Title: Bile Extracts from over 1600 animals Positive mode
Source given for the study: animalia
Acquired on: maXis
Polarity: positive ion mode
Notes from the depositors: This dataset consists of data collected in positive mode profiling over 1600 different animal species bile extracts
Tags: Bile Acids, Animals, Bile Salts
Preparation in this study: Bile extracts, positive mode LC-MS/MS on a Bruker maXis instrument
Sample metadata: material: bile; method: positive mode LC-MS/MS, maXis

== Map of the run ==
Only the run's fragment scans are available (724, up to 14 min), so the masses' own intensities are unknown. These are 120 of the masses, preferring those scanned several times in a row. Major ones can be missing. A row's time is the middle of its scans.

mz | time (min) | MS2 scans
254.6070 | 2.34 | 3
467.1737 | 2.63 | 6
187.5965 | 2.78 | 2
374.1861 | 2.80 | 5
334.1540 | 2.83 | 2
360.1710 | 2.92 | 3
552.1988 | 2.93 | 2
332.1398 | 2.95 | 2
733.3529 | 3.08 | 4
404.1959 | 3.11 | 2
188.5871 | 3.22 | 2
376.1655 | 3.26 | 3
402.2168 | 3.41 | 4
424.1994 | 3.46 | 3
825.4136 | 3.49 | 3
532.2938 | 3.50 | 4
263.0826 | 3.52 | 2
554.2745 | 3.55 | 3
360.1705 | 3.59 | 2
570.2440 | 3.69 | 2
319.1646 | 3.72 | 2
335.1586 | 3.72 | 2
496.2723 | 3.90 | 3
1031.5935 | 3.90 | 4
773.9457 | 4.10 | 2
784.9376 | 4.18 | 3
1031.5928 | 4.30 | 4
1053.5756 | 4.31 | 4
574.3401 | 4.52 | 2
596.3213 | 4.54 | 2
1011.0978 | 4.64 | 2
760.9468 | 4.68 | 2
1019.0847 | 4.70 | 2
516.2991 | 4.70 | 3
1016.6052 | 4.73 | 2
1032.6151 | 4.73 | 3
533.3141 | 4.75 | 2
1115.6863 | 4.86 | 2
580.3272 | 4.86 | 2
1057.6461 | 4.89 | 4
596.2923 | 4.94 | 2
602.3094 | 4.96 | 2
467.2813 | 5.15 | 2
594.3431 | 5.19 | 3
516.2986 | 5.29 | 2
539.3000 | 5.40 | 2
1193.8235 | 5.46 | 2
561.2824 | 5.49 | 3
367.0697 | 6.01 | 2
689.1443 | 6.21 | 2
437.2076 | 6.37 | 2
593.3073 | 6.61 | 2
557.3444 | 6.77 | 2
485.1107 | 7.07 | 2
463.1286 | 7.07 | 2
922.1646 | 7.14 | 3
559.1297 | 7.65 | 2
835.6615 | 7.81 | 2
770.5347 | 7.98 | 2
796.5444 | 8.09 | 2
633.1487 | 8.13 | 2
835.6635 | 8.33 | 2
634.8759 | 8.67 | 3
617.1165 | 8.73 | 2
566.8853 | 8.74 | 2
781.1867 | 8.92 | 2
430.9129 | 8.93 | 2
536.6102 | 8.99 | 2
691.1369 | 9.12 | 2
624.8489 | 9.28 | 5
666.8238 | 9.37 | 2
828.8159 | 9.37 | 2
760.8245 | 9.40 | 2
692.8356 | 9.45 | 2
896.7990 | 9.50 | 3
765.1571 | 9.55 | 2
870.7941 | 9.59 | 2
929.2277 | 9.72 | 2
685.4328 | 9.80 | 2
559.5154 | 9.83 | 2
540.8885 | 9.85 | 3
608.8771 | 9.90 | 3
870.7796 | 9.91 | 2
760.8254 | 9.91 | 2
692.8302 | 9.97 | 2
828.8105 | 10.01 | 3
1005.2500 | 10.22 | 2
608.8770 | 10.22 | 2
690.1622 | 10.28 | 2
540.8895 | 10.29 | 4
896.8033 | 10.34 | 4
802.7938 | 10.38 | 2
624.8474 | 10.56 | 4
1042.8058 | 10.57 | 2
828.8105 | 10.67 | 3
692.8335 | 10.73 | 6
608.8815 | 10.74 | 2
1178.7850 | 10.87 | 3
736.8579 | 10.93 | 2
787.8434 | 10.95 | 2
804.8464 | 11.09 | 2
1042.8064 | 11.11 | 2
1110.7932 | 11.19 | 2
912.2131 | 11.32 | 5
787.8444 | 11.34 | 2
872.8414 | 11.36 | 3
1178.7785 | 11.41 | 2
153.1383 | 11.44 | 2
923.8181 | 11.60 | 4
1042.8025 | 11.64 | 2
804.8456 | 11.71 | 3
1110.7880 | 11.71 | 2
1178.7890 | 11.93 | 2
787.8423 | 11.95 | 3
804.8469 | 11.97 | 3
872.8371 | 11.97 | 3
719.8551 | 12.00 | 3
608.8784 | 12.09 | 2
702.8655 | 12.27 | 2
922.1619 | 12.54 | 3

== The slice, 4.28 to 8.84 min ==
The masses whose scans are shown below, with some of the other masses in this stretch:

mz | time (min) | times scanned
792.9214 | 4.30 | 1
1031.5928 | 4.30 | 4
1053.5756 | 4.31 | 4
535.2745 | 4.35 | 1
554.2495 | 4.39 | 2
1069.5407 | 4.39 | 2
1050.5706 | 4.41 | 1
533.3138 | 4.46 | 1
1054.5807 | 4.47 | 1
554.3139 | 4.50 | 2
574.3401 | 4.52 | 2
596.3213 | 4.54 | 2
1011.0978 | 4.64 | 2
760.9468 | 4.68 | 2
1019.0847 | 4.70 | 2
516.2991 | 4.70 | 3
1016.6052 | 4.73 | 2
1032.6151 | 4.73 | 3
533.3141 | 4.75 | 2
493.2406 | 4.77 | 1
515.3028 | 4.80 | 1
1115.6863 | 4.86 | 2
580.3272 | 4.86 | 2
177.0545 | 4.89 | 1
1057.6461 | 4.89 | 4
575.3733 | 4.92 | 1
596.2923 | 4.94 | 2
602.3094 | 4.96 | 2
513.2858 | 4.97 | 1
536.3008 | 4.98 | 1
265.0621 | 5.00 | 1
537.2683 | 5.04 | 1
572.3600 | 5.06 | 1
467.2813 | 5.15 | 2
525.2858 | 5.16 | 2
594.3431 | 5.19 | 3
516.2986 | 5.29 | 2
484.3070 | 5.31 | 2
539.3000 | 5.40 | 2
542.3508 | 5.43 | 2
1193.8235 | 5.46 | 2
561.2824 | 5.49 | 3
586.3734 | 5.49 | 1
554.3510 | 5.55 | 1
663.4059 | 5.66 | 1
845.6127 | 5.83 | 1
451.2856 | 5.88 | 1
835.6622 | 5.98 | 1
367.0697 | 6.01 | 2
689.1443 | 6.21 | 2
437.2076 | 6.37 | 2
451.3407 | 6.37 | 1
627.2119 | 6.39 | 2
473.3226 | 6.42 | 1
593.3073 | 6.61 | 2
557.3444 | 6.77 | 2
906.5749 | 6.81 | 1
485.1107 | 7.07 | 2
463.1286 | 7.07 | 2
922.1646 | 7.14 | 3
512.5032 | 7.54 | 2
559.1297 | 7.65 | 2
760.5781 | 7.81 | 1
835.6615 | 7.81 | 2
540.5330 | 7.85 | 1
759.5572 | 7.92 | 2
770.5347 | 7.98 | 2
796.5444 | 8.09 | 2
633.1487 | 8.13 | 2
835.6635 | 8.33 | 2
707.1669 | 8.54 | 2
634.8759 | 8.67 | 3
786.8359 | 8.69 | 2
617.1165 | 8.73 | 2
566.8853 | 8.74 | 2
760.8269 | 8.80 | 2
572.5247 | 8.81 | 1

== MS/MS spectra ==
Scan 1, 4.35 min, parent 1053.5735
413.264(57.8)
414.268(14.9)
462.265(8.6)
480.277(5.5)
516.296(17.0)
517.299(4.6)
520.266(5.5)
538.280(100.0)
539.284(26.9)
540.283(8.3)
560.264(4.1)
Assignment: The ion is C52H90N2NaO14S2+. Some main peaks are unassigned, so the spectrum may be mixed.

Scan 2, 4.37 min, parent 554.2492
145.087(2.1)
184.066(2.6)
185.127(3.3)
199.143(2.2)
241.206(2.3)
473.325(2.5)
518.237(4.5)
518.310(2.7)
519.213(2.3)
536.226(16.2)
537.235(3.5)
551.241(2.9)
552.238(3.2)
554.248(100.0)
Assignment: Ion formula probably C29H36N3O8+. A better scan would help confirm this.

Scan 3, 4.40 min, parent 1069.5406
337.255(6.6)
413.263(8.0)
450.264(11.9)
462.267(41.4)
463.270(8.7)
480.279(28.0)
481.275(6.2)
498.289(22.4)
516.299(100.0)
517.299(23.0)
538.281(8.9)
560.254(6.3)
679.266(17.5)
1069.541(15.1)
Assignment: Ion formula probably C52H90KN2O14S2+. This ion alone may not settle the call.

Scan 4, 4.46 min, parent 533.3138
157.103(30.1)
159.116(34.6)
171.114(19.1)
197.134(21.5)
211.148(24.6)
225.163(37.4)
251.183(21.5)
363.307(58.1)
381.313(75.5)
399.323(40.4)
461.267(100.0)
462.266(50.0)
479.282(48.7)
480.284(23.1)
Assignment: Tentatively 5b-Cyprinol sulfate, CC(CCCC(CO)COS(=O)(=O)O)C1CCC2C3C(O)CC4CC(O)CCC4(C)C3CC(O)C12C or a related isomer (C27H48O8S, [M+H]+). Likely class: Steroids and steroid derivatives.
Assigned peaks:
157.103: C9H17S+
159.116: C12H15+
197.134: C12H21S+
211.148: C16H19+
225.163: C17H21+
461.267: C27H41O4S+
479.282: C27H43O5S+

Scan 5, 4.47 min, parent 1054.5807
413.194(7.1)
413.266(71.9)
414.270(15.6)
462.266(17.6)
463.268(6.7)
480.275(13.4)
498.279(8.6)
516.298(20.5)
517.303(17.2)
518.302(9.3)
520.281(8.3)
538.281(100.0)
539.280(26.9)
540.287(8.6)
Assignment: Ion formula probably C52H90N2NaO14S2+. What was isolated is the M+1 isotope of that ion.

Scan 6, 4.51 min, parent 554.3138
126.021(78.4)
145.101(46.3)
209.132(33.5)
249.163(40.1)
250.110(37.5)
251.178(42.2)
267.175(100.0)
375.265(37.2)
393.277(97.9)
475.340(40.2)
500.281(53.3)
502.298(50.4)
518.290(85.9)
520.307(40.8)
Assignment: Ion C29H48NO7S+, likely [M+H]+ of C29H47NO7S; structure open. Likely class: Steroids and steroid derivatives.
Assigned peaks:
126.021: C2H8NO3S+
145.101: C11H13+
209.132: C16H17+
249.163: C19H21+
250.110: C10H20NO4S+
251.178: C19H23+
375.265: C27H35O+
475.340: C29H47O5+
500.281: C29H42NO4S+
518.290: C29H44NO5S+
Candidates for C29H47NO7S [M+H]+, with the chance of each:
CC(CCCC(C)C1CCC2C3C(O)CC4=CC(=O)CCC4(C)C3CC(O)C12C)C(=O)NCCS(=O)(=O)O (in silico), p=0.17
something else, p=0.83

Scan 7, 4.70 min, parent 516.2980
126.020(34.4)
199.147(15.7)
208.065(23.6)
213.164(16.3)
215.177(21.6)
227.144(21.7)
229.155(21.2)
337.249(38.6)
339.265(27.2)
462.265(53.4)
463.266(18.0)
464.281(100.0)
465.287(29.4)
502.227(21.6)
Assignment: The ion is C26H46NO7S+. Likely class: Steroids and steroid derivatives.
Assigned peaks:
126.020: C2H8NO3S+
199.147: C15H19+
213.164: C16H21+
215.177: C16H23+
227.144: C16H19O+
337.249: C24H33O+
339.265: C24H35O+
462.265: C26H40NO4S+

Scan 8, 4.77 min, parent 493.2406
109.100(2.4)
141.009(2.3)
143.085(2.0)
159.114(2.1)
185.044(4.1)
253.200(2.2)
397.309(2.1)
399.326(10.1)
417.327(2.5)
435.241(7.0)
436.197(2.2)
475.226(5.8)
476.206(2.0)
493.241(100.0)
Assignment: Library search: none. Formula: undetermined. Low-mass fragments fit 143.085 C11H11+, 109.100 C8H13+.

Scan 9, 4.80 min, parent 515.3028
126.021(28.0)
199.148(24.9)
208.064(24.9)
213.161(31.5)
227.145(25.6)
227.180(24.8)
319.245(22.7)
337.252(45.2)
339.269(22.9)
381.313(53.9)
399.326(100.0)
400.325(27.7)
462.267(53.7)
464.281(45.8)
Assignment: Likely 5b-Cyprinol sulfate, CC(CCCC(CO)COS(=O)(=O)O)C1CCC2C3C(O)CC4CC(O)CCC4(C)C3CC(O)C12C or a close isomer (C27H48O8S, [M+H-H2O]+). Likely class: Steroids and steroid derivatives.
Assigned peaks:
199.148: C15H19+
227.145: C13H23OS+
337.252: C24H33O+
339.269: C21H39OS+
399.326: C24H47O2S+

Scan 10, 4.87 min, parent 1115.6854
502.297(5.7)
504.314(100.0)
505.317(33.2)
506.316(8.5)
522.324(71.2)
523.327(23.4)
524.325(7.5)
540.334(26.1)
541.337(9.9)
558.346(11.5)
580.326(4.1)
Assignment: The ion is C58H103N2O14S2+.

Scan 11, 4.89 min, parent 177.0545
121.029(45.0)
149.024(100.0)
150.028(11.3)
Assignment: The ion is C10H9O3+. A better scan would help confirm this.
Assigned peaks:
121.029: C7H5O2+
149.024: C8H5O3+
Candidates for C10H10O4 [M+H-H2O]+, with the chance of each:
Monoethyl phthalate, CCOC(=O)c1ccccc1C(=O)O, p=0.32
something else, p=0.68

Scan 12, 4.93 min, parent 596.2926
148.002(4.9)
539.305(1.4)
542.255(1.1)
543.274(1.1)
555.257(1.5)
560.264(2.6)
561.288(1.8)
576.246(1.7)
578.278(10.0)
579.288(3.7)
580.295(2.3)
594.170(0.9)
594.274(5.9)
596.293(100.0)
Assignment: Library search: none. Formula: undetermined. Losses from the precursor: H2O to 578.278.

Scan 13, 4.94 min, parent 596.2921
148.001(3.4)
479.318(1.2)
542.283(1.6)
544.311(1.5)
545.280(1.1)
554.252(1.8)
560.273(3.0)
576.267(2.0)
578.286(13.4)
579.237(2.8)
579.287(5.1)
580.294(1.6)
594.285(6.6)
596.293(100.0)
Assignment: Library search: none. Formula: undetermined. Losses from the precursor: 2 H2O to 560.273.

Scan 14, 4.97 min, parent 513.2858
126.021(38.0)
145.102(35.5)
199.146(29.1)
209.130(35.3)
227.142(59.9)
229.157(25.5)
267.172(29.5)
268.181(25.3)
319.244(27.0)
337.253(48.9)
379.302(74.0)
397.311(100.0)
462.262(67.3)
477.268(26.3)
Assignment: The ion is C27H45O7S+. Likely class: Steroids and steroid derivatives. A better scan would help confirm this.
Assigned peaks:
145.102: C11H13+
199.146: C15H19+
209.130: C16H17+
227.142: C16H19O+
229.157: C16H21O+
267.172: C19H23O+
268.181: C19H24O+•
337.253: C21H37OS+
397.311: C24H45O2S+
477.268: C27H41O5S+

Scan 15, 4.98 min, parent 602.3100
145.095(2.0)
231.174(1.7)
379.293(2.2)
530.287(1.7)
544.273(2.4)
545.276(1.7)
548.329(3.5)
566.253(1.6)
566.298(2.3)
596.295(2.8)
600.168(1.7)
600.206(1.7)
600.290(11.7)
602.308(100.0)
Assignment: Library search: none. Formula: undetermined. Low-mass fragments fit 145.095 C6H13N2O2+.

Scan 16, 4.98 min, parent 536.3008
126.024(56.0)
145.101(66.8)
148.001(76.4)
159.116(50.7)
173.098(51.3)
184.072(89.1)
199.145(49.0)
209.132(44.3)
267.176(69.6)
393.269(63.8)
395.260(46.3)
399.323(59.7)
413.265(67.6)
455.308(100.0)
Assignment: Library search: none. Candidate ion formulas, none certain: C29H46NO6S+ 0.13. Low-mass fragments fit 159.116 C12H15+, 145.101 C11H13+.

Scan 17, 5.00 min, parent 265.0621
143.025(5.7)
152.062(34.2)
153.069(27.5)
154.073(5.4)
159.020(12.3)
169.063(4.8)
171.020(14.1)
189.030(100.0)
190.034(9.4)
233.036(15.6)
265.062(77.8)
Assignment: Likely methyl diphenyl phosphate, COP(=O)(Oc1ccccc1)Oc1ccccc1 (C13H13O4P, [M+H]+).
Assigned peaks:
152.062: C12H8+•
153.069: C12H9+
159.020: C6H8O3P+
169.063: C12H9O+
171.020: C7H8O3P+
189.030: C7H10O4P+
233.036: C12H10O3P+
265.062: C13H14O4P+ precursor
Candidates for C13H13O4P [M+H]+, with the chance of each:
methyl diphenyl phosphate, COP(=O)(Oc1ccccc1)Oc1ccccc1, p=0.70
something else, p=0.30

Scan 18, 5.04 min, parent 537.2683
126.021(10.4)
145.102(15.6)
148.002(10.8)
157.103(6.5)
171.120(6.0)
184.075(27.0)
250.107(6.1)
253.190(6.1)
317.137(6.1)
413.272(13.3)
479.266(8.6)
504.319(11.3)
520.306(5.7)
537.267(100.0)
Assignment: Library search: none. Formula: undetermined.

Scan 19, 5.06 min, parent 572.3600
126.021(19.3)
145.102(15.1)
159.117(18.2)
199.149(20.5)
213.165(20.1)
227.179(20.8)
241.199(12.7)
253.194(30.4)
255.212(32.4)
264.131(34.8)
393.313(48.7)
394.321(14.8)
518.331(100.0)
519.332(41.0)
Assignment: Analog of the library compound (CC(CCC(=O)NCCS(=O)(=O)O)C1C(O)CC2C3C(O)CC4CC(O)CCC4(C)C3CCC21C); mass difference +56.0626, +C4H8. Ion C30H54NO7S+, neutral C30H53NO7S. The link is tentative.
Assigned peaks:
126.021: C2H8NO3S+
145.102: C11H13+
159.117: C12H15+
199.149: C15H19+
213.165: C13H25S+
227.179: C17H23+
241.199: C15H29S+
253.194: C19H25+
255.212: C16H31S+
393.313: C28H41O+
394.321: C28H42O+•
518.331: C30H48NO4S+

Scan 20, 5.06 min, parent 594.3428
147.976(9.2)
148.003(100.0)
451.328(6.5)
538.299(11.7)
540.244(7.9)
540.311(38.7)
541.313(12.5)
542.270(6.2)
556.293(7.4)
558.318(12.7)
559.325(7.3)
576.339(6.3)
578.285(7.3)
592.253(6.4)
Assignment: The ion is C30H53NNaO7S+.

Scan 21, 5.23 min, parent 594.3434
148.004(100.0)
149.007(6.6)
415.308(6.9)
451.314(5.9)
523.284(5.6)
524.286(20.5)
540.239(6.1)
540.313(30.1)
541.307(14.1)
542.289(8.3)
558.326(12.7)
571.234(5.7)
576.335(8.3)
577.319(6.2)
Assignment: Ion C30H53NNaO7S+, likely [M+Na]+ of C30H53NO7S; structure open. Likely class: Steroids and steroid derivatives.
Assigned peaks:
148.004: C2H7NNaO3S+
576.335: C30H51NNaO6S+
Candidates for C30H53NO7S [M+Na]+, with the chance of each:
CC(CCC(C)C1CCC2C3C(O)CC4CC(O)CCC4(C)C3CC(O)C12C)C(C)C(=O)NCCS(=O)(=O)O (in silico), p=0.07
CC(C)C(CCC(C)C1CCC2C3C(O)CC4CC(O)CCC4(C)C3CC(O)C12C)C(=O)NCCS(=O)(=O)O (in silico), p=0.04
CC(CCC(C)C1CCC2C3CC(O)C4(O)CC(O)CCC4(C)C3CCC12C)C(C)C(=O)NCCS(=O)(=O)O (in silico), p=0.03
something else, p=0.86

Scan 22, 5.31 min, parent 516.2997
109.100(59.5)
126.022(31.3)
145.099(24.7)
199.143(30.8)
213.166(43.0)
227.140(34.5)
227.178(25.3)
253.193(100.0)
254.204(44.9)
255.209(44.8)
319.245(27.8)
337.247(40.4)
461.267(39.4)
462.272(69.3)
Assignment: Ion C26H46NO7S+, likely [M+H]+ of C26H45NO7S; structure open.
Assigned peaks:
109.100: C8H13+
126.022: C2H8NO3S+
213.166: C13H25S+
227.140: C16H19O+
227.178: C17H23+
253.193: C19H25+
255.209: C19H27+
Candidates for C26H45NO7S [M+H]+, with the chance of each:
CC(CCC(=O)NCCS(=O)(=O)O)C1C(O)CC2C3C(O)CC4CC(O)CCC4(C)C3CCC21C, p=0.06
CC(CCC(=O)NCCS(=O)(=O)O)C1CCC2C3(O)CCC4CC(O)CCC4(C)C3CC(O)C12C, p=0.06
something else, p=0.88

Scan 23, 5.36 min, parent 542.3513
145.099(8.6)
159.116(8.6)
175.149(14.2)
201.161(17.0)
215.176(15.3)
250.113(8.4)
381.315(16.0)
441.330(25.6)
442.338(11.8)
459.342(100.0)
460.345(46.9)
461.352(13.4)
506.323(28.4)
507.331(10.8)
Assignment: Tentatively 3alpha,7alpha-dihydroxy-5beta-cholestan-26-oyl taurine, CC(CCCC(C)C1CCC2C3C(O)CC4CC(O)CCC4(C)C3CCC12C)C(=O)NCCS(=O)(=O)O (C29H51NO6S, [M+H]+). Likely class: Steroids and steroid derivatives.
Assigned peaks:
159.116: C12H15+
175.149: C13H19+
201.161: C15H21+
459.342: C29H47O4+
Candidates for C29H51NO6S [M+H]+, with the chance of each:
3alpha,7alpha-dihydroxy-5beta-cholestan-26-oyl taurine, CC(CCCC(C)C1CCC2C3C(O)CC4CC(O)CCC4(C)C3CCC12C)C(=O)NCCS(=O)(=O)O, p=0.55
something else, p=0.45

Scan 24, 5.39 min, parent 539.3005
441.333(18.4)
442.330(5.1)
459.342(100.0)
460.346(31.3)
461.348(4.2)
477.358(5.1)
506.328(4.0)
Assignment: Ion C27H48NaO7S+, likely [M+Na]+ of C27H48O7S; structure open. Likely class: Steroids and steroid derivatives.
Assigned peaks:
441.333: C27H46NaO3+
459.342: C27H48NaO4+

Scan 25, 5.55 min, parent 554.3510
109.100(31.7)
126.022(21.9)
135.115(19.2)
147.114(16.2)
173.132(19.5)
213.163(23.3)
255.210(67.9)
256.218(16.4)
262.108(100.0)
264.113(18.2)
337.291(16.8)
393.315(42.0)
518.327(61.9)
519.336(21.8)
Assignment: The ion is C30H52NO6S+. Likely class: Steroids and steroid derivatives.
Assigned peaks:
109.100: C8H13+
126.022: C2H8NO3S+
135.115: C10H15+
173.132: C13H17+
213.163: C16H21+
255.210: C19H27+
256.218: C19H28+•
337.291: C22H41S+
518.327: C30H48NO4S+
519.336: C30H49NO4S+•

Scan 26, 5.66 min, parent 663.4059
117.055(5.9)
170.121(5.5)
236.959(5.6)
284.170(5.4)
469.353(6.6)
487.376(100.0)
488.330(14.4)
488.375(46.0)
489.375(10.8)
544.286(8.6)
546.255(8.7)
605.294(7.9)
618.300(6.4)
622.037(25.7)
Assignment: Ion formula probably C35H60NaO10+. This ion alone may not settle the call.
Assigned peaks:
117.055: C5H9O3+
469.353: C27H49O6+
489.375: C27H53O7+

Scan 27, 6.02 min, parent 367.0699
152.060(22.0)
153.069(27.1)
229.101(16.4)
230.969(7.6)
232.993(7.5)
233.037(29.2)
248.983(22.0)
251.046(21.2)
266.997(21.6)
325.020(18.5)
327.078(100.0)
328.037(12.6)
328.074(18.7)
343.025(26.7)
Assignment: Reads as metal adduct ion.

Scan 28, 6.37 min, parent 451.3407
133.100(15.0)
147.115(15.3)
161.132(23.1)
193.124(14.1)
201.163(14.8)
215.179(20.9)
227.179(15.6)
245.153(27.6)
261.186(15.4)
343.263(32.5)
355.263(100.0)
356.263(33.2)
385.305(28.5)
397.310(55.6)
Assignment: Ion C27H47O5+, likely [M+H]+ of C27H46O5; structure open. Likely class: Steroids and steroid derivatives.
Assigned peaks:
133.100: C10H13+
147.115: C11H15+
161.132: C12H17+
201.163: C15H21+
215.179: C16H23+
227.179: C17H23+
245.153: C16H21O2+
261.186: C17H25O2+
355.263: C24H35O2+
397.310: C27H41O2+
Candidates for C27H46O5 [M+H]+, with the chance of each:
CC(C)OC(=O)CCC(C)C1CCC2C3C(O)CC4CC(O)CCC4(C)C3CC(O)C12C, p=0.30
CCCC1C(O)C2C(CC(O)C3(C)C(C(C)CCC(=O)O)CCC23)C2(C)CCC(O)CC12, p=0.08
CCOC1CCC2(C)C(C1)CC(OC)C1C2CC(O)C2(C)C(C(C)CCC(=O)O)CCC12, p=0.05
CC(C)OC1CC2CC(O)CCC2(C)C2CC(O)C3(C)C(C(C)CCC(=O)O)CCC3C12, p=0.05
CCC1C(O)C2C(CC(O)C3(C)C(C(C)CC(C)C(=O)O)CCC23)C2(C)CCC(O)CC12, p=0.05
something else, p=0.47

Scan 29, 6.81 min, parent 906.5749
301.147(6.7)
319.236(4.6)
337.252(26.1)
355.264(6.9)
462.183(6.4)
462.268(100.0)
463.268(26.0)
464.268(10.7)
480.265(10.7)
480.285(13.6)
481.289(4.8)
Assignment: Tentatively CC(CCC(=O)OC1CCC2(C)C(C1)CC(O)C1C2CC(O)C2(C)C(C(C)CCC(=O)NCCS(=O)(=O)O)CCC12)C1CCC2C3C(O)CC4CC(O)CCC4(C)C3CC(O)C12C (C50H83NO11S, [M+H]+). Likely class: Steroids and steroid derivatives.
Assigned peaks:
355.264: C21H39O2S+
480.265: C36H34N+
Candidates for C50H83NO11S [M+H]+, with the chance of each:
CC(CCC(=O)OC1CCC2(C)C(C1)CC(O)C1C2CC(O)C2(C)C(C(C)CCC(=O)NCCS(=O)(=O)O)CCC12)C1CCC2C3C(O)CC4CC(O)CCC4(C)C3CC(O)C12C, p=0.63
CC(CCC(=O)NCCS(=O)(=O)OC1CCC2(C)C(C1)CC(O)C1C2CC(O)C2(C)C(C(C)CCC(=O)O)CCC12)C1CCC2C3C(O)CC4CC(O)CCC4(C)C3CC(O)C12C, p=0.12
something else, p=0.25

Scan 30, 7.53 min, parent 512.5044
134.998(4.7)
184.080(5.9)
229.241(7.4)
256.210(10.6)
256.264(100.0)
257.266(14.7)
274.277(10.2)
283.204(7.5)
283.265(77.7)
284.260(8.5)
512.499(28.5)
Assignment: The ion is C32H66NO3+. A better scan would help confirm this.

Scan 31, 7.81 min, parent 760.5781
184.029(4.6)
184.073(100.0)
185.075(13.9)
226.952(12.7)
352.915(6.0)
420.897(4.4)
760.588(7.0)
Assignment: Tentatively the lipid PC 34:1 (C42H82NO8P, [M+H]+). A better scan would help confirm this.
Assigned peaks:
184.073: C5H15NO4P+
760.588: C42H83NO8P+ precursor

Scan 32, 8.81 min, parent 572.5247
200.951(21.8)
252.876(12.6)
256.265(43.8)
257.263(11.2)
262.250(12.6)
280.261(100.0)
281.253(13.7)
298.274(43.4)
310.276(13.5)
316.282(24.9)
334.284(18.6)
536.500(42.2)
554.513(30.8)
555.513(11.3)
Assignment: The ion is C34H70NO5+.
Assigned peaks:
262.250: C18H32N+
280.261: C18H34NO+
298.274: C18H36NO2+
316.282: C18H38NO3+
536.500: C34H66NO3+
554.513: C34H68NO4+

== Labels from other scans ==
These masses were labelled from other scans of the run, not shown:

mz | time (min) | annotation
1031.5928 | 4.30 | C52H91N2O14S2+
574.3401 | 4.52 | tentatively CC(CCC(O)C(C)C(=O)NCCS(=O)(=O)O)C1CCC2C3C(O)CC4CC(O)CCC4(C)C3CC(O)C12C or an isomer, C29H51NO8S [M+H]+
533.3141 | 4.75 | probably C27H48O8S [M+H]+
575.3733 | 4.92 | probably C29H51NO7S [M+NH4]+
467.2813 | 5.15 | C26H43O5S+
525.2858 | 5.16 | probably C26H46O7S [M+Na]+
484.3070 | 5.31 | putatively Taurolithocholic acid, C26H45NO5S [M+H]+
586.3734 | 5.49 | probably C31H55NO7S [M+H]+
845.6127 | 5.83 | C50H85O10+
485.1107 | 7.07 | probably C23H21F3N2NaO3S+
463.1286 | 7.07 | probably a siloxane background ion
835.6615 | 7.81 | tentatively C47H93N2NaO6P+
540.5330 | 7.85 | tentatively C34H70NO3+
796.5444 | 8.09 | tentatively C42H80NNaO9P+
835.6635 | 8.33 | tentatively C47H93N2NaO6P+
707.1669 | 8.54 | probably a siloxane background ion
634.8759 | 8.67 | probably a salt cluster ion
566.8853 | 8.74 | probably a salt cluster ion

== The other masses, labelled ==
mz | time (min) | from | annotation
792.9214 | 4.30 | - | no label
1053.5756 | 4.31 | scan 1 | probably C52H90N2NaO14S2+ (the spectrum may be mixed)
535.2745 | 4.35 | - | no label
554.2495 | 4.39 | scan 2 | tentatively C29H36N3O8+
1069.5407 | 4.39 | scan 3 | tentatively C52H90KN2O14S2+
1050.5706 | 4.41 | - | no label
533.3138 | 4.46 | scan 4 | tentatively 5b-Cyprinol sulfate or an isomer, C27H48O8S [M+H]+
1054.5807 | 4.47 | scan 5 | perhaps an isotope peak of C52H90N2NaO14S2+
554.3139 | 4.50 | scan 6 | probably C29H47NO7S [M+H]+
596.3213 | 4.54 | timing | probably [M+Na]+ of the molecule that gives 574.3401 (C29H51NO8S)
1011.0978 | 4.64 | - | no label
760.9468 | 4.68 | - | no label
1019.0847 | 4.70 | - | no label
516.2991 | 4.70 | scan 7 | C26H46NO7S+
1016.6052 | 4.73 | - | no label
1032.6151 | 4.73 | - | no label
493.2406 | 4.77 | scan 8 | no label
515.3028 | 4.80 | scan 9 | likely 5b-Cyprinol sulfate or an isomer, C27H48O8S [M+H-H2O]+
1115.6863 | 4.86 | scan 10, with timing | probably [2M+H]+ of the molecule that gives 575.3733 (C29H51NO7S)
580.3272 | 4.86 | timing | probably [M+Na]+ of the molecule that gives 575.3733 (C29H51NO7S)
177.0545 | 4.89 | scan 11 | probably C10H9O3+
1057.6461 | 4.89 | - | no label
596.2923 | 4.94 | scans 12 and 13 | no label
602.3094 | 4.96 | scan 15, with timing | probably [M+2Na-H]+ of the molecule that gives 575.3733 (C29H51NO7S)
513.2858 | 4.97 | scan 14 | probably C27H45O7S+
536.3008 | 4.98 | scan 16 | no label
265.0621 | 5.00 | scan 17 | likely methyl diphenyl phosphate, C13H13O4P [M+H]+, usually a lab contaminant
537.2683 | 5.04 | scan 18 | no label
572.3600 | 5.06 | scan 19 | C30H54NO7S+
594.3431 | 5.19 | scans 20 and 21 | probably C30H53NO7S [M+Na]+
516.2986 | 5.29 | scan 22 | probably C26H45NO7S [M+H]+
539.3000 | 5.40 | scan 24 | probably C27H48O7S [M+Na]+
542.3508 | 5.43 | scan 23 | tentatively 3alpha,7alpha-dihydroxy-5beta-cholestan-26-oyl taurine, C29H51NO6S [M+H]+
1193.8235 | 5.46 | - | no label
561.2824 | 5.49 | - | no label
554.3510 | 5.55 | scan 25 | C30H52NO6S+
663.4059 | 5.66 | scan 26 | tentatively C35H60NaO10+
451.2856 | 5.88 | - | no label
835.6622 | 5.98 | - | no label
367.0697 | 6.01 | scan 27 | probably a metal adduct ion
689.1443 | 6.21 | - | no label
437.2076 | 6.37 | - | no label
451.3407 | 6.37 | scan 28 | probably C27H46O5 [M+H]+
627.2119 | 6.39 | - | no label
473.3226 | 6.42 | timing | probably [M+Na]+ of the molecule that gives 451.3407 (C27H46O5)
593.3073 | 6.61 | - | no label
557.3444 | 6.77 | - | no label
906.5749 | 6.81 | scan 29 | tentatively CC(CCC(=O)OC1CCC2(C)C(C1)CC(O)C1C2CC(O)C2(C)C(C(C)CCC(=O)NCCS(=O)(=O)O)CCC12)C1CCC2C3C(O)CC4CC(O)CCC4(C)C3CC(O)C12C, C50H83NO11S [M+H]+
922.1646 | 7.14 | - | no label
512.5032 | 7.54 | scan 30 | probably C32H66NO3+
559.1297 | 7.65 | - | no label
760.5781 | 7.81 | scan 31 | tentatively PC 34:1, C42H82NO8P [M+H]+
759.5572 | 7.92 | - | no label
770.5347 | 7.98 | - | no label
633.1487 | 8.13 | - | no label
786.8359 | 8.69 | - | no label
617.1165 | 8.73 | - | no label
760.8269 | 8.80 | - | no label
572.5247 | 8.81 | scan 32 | C34H70NO5+

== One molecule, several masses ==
- At 4.52 min, 2 masses probably come from one molecule, tentatively CC(CCC(O)C(C)C(=O)NCCS(=O)(=O)O)C1CCC2C3C(O)CC4CC(O)CCC4(C)C3CC(O)C12C or an isomer (C29H51NO8S): 574.3401 [M+H]+ and 596.3213 [M+Na]+.
- At 4.92 min, 4 masses probably come from one molecule, C29H51NO7S: 575.3733 [M+NH4]+, 580.3272 [M+Na]+, 602.3094 [M+2Na-H]+ and 1115.6863 [2M+H]+.
- At 6.37 min, 2 masses probably come from one molecule, C27H46O5: 451.3407 [M+H]+ and 473.3226 [M+Na]+.